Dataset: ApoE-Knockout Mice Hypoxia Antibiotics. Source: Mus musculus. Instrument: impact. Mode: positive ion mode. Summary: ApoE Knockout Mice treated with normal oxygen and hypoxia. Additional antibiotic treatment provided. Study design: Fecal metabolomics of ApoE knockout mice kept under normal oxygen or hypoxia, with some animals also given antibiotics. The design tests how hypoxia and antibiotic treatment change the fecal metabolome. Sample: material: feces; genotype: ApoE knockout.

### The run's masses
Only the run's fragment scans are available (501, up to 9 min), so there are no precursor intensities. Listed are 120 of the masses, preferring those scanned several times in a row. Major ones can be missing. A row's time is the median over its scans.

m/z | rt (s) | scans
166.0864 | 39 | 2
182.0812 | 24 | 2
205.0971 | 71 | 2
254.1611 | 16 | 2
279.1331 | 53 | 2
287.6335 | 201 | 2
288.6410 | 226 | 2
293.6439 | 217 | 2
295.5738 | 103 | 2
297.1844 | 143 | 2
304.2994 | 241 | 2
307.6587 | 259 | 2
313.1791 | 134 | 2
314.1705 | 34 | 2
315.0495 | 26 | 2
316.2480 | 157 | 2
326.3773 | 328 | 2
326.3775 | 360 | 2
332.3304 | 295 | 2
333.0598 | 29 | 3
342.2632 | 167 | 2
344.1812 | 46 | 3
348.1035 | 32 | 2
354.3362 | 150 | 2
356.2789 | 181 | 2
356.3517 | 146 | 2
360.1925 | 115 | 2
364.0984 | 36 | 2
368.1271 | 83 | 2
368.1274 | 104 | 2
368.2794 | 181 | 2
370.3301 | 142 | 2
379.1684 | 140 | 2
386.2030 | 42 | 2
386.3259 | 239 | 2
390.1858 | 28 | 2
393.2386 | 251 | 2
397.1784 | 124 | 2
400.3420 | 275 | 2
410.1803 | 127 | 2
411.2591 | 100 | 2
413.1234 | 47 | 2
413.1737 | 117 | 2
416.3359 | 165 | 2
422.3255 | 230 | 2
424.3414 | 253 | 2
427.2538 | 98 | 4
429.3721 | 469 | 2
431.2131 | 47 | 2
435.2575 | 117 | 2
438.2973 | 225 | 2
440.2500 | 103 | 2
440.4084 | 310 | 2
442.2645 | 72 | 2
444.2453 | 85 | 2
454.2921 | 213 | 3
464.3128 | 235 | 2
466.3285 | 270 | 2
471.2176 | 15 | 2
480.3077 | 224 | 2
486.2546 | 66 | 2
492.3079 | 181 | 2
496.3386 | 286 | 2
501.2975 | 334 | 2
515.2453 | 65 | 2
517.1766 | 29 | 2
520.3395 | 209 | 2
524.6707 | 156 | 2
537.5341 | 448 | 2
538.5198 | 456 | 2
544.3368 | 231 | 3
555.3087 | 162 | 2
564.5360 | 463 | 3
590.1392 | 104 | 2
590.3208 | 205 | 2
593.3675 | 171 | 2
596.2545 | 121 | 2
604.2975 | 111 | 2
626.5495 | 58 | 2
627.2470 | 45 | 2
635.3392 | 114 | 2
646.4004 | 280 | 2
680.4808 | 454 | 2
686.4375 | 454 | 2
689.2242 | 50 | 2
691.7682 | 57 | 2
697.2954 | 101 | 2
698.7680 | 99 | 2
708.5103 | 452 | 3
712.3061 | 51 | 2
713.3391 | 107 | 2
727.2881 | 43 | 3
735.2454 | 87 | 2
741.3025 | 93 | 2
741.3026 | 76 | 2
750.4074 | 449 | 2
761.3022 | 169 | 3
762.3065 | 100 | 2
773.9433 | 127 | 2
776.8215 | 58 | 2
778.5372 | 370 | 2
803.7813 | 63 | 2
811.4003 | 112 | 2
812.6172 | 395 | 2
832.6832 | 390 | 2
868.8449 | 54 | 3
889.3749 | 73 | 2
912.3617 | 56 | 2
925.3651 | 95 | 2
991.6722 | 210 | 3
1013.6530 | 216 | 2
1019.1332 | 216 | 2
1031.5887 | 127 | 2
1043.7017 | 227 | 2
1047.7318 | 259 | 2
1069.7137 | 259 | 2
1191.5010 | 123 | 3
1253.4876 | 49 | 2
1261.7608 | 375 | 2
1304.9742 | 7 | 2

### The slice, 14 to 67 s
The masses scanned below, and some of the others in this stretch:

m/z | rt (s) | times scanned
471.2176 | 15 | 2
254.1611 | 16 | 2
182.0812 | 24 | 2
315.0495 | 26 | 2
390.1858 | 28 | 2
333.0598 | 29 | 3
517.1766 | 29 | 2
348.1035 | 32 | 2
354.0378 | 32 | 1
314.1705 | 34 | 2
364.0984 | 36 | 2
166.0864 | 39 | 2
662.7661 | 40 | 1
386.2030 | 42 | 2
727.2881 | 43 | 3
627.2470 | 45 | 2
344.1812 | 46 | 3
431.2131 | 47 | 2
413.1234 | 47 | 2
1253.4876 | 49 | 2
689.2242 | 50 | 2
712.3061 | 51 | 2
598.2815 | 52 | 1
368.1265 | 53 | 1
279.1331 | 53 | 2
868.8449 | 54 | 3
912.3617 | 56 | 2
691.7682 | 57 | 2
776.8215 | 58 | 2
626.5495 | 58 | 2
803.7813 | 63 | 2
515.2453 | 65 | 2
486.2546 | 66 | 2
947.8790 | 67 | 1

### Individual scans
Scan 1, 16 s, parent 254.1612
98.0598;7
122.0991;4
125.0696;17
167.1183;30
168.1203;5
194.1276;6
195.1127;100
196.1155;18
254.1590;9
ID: Tentatively Verpacamide A, NC(N)=NCCCC1NC(=O)C2CCCN2C1=O or a related isomer (C11H19N5O2, [M+H]+). Class: Carboxylic acids and derivatives.
Peak assignments:
  254.1590 precursor
  195.1127 C10H15N2O2+
  194.1276 C10H16N3O+
  167.1183 C9H15N2O+
  98.0598 C5H8NO+

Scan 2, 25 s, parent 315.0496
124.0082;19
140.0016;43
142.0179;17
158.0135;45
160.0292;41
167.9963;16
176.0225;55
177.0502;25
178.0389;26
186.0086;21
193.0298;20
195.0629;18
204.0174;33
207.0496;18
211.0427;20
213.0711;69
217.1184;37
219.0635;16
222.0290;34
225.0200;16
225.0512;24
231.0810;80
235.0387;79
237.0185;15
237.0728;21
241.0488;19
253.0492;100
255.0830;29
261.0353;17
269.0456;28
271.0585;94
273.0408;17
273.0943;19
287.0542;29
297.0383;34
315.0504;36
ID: Losses from the precursor: H2O to 297.0383, CO to 287.0542, C2H2O3 to 241.0488.

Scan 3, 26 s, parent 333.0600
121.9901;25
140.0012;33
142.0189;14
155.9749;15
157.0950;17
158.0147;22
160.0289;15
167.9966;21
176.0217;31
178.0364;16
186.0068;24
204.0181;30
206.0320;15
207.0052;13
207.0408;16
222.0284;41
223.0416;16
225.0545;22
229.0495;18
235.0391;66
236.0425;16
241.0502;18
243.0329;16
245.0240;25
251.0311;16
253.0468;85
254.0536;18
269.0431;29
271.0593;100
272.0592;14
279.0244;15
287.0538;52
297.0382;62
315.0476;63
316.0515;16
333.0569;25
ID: Tentative composition C16H13O8+. Another ion of the same compound would help confirm this. Much of the strong signal is not assigned to this ion.

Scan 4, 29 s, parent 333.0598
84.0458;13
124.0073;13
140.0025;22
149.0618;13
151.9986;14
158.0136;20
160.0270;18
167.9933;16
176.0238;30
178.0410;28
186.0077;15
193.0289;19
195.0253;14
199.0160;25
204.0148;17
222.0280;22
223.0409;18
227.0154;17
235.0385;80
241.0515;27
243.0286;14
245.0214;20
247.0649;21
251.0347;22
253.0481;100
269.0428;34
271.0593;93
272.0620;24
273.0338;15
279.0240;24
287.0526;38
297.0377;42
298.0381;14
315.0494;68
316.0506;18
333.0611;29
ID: Losses from the precursor: H2O to 315.0494, 2 H2O to 297.0377, CH2O2 + H2O to 269.0428. Candidate ion formulas, none certain: C10H14N4O7P+, score 0.15.

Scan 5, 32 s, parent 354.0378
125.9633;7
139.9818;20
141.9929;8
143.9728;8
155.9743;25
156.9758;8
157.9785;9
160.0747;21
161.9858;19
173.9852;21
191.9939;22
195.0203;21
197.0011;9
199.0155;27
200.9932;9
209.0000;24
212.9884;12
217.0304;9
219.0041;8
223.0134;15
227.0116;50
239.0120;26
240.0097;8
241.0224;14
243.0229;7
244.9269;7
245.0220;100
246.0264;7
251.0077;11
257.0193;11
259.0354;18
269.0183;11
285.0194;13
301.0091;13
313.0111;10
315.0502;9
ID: Not annotated.

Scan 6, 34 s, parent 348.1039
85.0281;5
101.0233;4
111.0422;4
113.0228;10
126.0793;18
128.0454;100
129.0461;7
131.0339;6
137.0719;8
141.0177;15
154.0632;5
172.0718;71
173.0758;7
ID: [M+H]+ of C12H17N3O9; probably Cc1ncc([N+](=O)[O-])n1CCOC1OC(C(=O)O)C(O)C(O)C1O or a near isomer. Class: Organooxygen compounds.
Peak assignments:
  172.0718 C6H10N3O3+
  141.0177 C6H5O4+
  131.0339 C5H7O4+
  128.0454 C4H6N3O2+
  113.0228 C5H5O3+
  101.0233 C4H5O3+
  85.0281 C4H5O2+

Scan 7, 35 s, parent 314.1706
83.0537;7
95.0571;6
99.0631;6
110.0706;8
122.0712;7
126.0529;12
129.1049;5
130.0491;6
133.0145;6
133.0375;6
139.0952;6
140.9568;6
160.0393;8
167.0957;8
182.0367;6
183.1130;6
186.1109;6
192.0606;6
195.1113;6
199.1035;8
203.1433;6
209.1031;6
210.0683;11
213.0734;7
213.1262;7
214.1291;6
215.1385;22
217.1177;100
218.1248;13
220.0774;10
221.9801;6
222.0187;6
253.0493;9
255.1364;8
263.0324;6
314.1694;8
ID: Tentative composition C14H24N3O5+.
Peak assignments:
  314.1694 precursor
  217.1177 C9H17N2O4+
  215.1385 C10H19N2O3+
  192.0606 C5H10N3O5+
  183.1130 C9H15N2O2+
  160.0393 C9H6NO2+
  130.0491 C5H8NO3+
  122.0712 C6H8N3+
  110.0706 C5H8N3+
Structure candidates for C14H23N3O5 [M+H]+, most likely first:
  Pro-Pro-Thr, CC(O)C(NC(=O)C1CCCN1C(=O)C1CCCN1)C(=O)O: 10%
  O=C(O)C(CCO)NC(=O)C1CCCN1C(=O)C1CCCN1 (in silico): 6%
  Pro-Thr-Pro, CC(O)C(NC(=O)C1CCCN1)C(=O)N1CCCC1C(=O)O: 5%
  something else: 79%

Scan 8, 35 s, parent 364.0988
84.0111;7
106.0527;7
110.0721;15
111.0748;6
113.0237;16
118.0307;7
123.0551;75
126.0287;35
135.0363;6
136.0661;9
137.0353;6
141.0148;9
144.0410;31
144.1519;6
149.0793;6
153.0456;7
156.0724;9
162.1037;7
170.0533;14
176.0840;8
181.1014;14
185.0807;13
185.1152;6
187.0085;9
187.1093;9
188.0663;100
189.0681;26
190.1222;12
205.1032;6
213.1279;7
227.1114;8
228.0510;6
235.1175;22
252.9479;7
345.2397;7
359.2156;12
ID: Tentative composition C12H18N3O10+.
Peak assignments:
  228.0510 C9H10NO6+
  188.0663 C6H10N3O4+
  185.0807 C9H13O4+
  144.0410 C4H6N3O3+
  137.0353 C6H5N2O2+
  126.0287 C4H4N3O2+
  123.0551 C6H7N2O+
  113.0237 C5H5O3+
Structure candidates for C12H17N3O10 [M+H]+, most likely first:
  O=C(O)C1OC(OCCn2c([N+](=O)[O-])cnc2CO)C(O)C(O)C1O: 40%
  O=C(O)C1OC(OCc2ncc([N+](=O)[O-])n2CCO)C(O)C(O)C1O (in silico): 3%
  something else: 57%

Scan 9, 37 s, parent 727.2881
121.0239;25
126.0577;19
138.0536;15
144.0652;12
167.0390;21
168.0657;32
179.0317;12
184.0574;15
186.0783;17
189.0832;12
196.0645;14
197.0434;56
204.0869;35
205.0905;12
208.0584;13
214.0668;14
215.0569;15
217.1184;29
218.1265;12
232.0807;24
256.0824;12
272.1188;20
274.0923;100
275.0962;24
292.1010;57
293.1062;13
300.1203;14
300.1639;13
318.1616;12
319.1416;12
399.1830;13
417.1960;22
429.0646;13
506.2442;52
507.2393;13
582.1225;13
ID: Fragments with one fitting formula: 168.0657 C8H10NO3+, 144.0652 C6H10NO3+.

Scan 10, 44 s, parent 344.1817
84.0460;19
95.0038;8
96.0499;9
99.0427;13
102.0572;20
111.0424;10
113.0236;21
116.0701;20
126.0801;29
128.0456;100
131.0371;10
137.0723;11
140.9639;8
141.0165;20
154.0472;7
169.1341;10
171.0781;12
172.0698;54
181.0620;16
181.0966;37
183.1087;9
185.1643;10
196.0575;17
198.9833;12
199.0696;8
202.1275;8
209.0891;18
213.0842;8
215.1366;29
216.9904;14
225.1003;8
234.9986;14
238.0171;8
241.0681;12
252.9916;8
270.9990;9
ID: Tentative composition C15H26N3O6+. A better scan would help confirm this.
Peak assignments:
  241.0681 C9H11N3O5+•
  185.1643 C10H21N2O+
  181.0966 C9H13N2O2+
  171.0781 C10H9N3+•
  169.1341 C9H17N2O+
  141.0165 C4H3N3O3+•
  131.0371 C8H5NO+•
  128.0456 C4H6N3O2+
  116.0701 C5H10NO2+
  113.0236 C5H5O3+
  111.0424 C4H5N3O+•
Structure candidates for C15H25N3O6 [M+H]+, most likely first:
  Glu-Val-Pro, CC(C)C(NC(=O)C(N)CCC(=O)O)C(=O)N1CCCC1C(=O)O: 13%
  Glu-Pro-Val, CC(C)C(NC(=O)C1CCCN1C(=O)C(N)CCC(=O)O)C(=O)O: 3%
  Asp-Ile-Pro, CCC(C)C(NC(=O)C(N)CC(=O)O)C(=O)N1CCCC1C(=O)O: 3%
  something else: 81%

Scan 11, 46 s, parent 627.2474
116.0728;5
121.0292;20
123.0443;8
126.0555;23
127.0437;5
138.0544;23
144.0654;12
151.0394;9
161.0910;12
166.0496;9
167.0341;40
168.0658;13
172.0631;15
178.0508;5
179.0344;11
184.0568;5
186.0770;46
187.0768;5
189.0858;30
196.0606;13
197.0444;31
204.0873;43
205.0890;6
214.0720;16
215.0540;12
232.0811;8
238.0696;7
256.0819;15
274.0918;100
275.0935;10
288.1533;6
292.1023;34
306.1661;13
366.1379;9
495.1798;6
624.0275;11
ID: Fragments with one fitting formula: 168.0658 C8H10NO3+, 161.0910 C6H13N2O3+, 144.0654 C6H10NO3+, 126.0555 C6H8NO2+, 123.0443 C7H7O2+.

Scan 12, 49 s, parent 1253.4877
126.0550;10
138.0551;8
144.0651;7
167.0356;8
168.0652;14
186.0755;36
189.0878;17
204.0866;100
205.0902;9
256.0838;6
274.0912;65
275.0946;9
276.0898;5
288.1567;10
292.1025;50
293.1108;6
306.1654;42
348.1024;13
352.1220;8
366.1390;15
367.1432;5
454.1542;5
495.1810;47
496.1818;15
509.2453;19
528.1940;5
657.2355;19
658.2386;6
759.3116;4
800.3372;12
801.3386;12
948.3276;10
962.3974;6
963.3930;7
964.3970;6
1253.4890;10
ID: Fragments with one fitting formula: 144.0651 C6H10NO3+, 138.0551 C7H8NO2+, 126.0550 C6H8NO2+.

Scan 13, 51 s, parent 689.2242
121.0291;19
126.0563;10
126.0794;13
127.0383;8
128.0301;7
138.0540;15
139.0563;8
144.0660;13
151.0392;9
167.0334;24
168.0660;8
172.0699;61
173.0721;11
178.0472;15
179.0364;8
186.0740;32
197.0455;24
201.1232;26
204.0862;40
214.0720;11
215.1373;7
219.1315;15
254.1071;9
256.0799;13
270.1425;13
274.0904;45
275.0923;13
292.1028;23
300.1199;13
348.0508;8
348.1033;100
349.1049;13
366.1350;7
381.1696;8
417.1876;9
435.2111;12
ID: C25H41N2O20+; most likely C25H40N2O20 as [M+H]+. No structure assigned. Class: Organooxygen compounds. A better scan would help confirm this.
Peak assignments:
  435.2111 C22H31N2O7+
  417.1876 C18H29N2O9+
  381.1696 C23H25O5+
  366.1350 C21H20NO5+
  348.1033 C24H14NO2+
  348.0508 C19H10NO6+
  300.1199 C14H20O7+•
  292.1028 C11H18NO8+
  274.0904 C11H16NO7+
  256.0799 C11H14NO6+
  204.0862 C8H14NO5+
  201.1232 C9H17N2O3+
  168.0660 C8H10NO3+
  167.0334 C8H7O4+
  151.0392 C8H7O3+
  144.0660 C6H10NO3+
  138.0540 C7H8NO2+
  127.0383 C6H7O3+
  121.0291 C7H5O2+

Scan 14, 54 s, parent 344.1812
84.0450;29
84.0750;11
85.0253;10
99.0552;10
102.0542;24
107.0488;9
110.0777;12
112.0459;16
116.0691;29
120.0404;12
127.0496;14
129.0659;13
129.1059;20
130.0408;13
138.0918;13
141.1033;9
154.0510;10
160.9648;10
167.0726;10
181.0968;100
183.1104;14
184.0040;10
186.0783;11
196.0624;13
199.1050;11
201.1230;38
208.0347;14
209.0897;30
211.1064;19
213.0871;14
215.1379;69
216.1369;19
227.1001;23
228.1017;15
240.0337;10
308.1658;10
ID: Tentative composition C15H26N3O6+.
Peak assignments:
  228.1017 C14H14NO2+
  216.1369 C14H18NO+
  215.1379 C10H19N2O3+
  213.0871 C9H13N2O4+
  211.1064 C10H15N2O3+
  201.1230 C9H17N2O3+
  196.0624 C12H8N2O+•
  186.0783 C11H10N2O+•
  181.0968 C9H13N2O2+
  167.0726 C12H9N+•
  138.0918 C8H12NO+
  129.0659 C5H9N2O2+
  127.0496 C5H7N2O2+
  107.0488 C7H7O+
  102.0542 C4H8NO2+
  99.0552 C4H7N2O+
  84.0450 C4H6NO+
Structure candidates for C15H25N3O6 [M+H]+, most likely first:
  Glu-Pro-Val, CC(C)C(NC(=O)C1CCCN1C(=O)C(N)CCC(=O)O)C(=O)O: 8%
  Glu-Val-Pro, CC(C)C(NC(=O)C(N)CCC(=O)O)C(=O)N1CCCC1C(=O)O: 4%
  something else: 88%

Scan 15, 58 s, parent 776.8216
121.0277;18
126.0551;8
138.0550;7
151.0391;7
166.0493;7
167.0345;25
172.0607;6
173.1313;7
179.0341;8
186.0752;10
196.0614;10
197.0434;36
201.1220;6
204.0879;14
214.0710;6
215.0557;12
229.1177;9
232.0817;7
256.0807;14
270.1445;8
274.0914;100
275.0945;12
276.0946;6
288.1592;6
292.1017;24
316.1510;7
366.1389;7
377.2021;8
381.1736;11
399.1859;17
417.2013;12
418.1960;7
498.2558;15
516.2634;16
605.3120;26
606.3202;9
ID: Fragments with one fitting formula: 138.0550 C7H8NO2+, 126.0551 C6H8NO2+.

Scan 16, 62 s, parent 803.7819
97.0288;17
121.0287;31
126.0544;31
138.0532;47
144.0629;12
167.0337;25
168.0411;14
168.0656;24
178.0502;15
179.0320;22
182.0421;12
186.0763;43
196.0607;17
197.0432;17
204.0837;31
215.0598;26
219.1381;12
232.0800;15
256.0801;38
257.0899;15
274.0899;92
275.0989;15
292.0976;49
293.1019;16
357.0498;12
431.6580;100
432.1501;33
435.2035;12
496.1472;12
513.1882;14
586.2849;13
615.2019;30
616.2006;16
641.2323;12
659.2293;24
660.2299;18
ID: Fragments with one fitting formula: 168.0656 C8H10NO3+, 97.0288 C5H5O2+.

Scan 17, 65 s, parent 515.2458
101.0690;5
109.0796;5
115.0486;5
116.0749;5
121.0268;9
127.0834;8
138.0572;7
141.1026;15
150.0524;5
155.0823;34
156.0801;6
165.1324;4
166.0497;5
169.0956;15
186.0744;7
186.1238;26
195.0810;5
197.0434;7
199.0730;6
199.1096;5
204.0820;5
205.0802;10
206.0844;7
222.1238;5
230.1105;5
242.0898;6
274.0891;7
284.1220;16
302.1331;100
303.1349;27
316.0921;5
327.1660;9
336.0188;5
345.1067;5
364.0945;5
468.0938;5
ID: C21H35N6O9+; most likely C21H34N6O9 as [M+H]+. No structure assigned. Class: Carboxylic acids and derivatives. A better scan would help confirm this.
Peak assignments:
  274.0891 C6H16N3O9+
  222.1238 C11H16N3O2+
  199.0730 C9H7N6+
  197.0434 C9H9O5+
  195.0810 C14H11O+
  186.1238 C8H16N3O2+
  169.0956 C6H11N5O+•
  166.0497 C8H8NO3+
  156.0801 C11H10N+
  155.0823 C7H11N2O2+
  141.1026 C7H13N2O+
Structure candidates for C21H34N6O9 [M+H]+, most likely first:
  CC(C)C(NC(=O)C(N)CC(N)=O)C(=O)N1CCCC1C(=O)NCC(=O)NC(CCC(=O)O)C(=O)O (in silico): 19%
  something else: 81%

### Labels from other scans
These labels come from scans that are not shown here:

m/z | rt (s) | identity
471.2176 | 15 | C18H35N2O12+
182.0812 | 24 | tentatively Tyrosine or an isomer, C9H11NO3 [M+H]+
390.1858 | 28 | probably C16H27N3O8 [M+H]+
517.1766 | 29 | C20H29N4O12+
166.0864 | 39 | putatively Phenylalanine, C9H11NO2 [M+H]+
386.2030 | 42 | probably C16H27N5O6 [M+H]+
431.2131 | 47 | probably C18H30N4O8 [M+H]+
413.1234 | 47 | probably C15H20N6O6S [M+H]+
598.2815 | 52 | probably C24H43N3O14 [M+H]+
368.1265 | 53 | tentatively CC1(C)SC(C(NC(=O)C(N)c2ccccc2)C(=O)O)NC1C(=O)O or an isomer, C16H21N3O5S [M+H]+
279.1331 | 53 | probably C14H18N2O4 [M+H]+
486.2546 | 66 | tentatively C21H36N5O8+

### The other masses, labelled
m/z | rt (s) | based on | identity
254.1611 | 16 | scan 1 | tentatively Verpacamide A or an isomer, C11H19N5O2 [M+H]+
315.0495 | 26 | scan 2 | unassigned
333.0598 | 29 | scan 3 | tentatively C16H13O8+ (the spectrum may be mixed)
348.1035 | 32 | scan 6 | likely Cc1ncc([N+](=O)[O-])n1CCOC1OC(C(=O)O)C(O)C(O)C1O or an isomer, C12H17N3O9 [M+H]+
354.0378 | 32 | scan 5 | unassigned
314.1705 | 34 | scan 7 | tentatively C14H24N3O5+
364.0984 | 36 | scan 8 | tentatively C12H18N3O10+
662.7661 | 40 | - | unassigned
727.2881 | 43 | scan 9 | unassigned
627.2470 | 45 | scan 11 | unassigned
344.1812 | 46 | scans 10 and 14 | tentatively C15H26N3O6+
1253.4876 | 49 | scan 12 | unassigned
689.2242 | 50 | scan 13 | probably C25H40N2O20 [M+H]+
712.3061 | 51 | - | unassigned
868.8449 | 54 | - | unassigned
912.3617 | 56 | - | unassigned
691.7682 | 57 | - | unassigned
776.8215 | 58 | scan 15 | unassigned
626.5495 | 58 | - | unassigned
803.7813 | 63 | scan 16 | unassigned
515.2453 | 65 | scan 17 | probably C21H34N6O9 [M+H]+
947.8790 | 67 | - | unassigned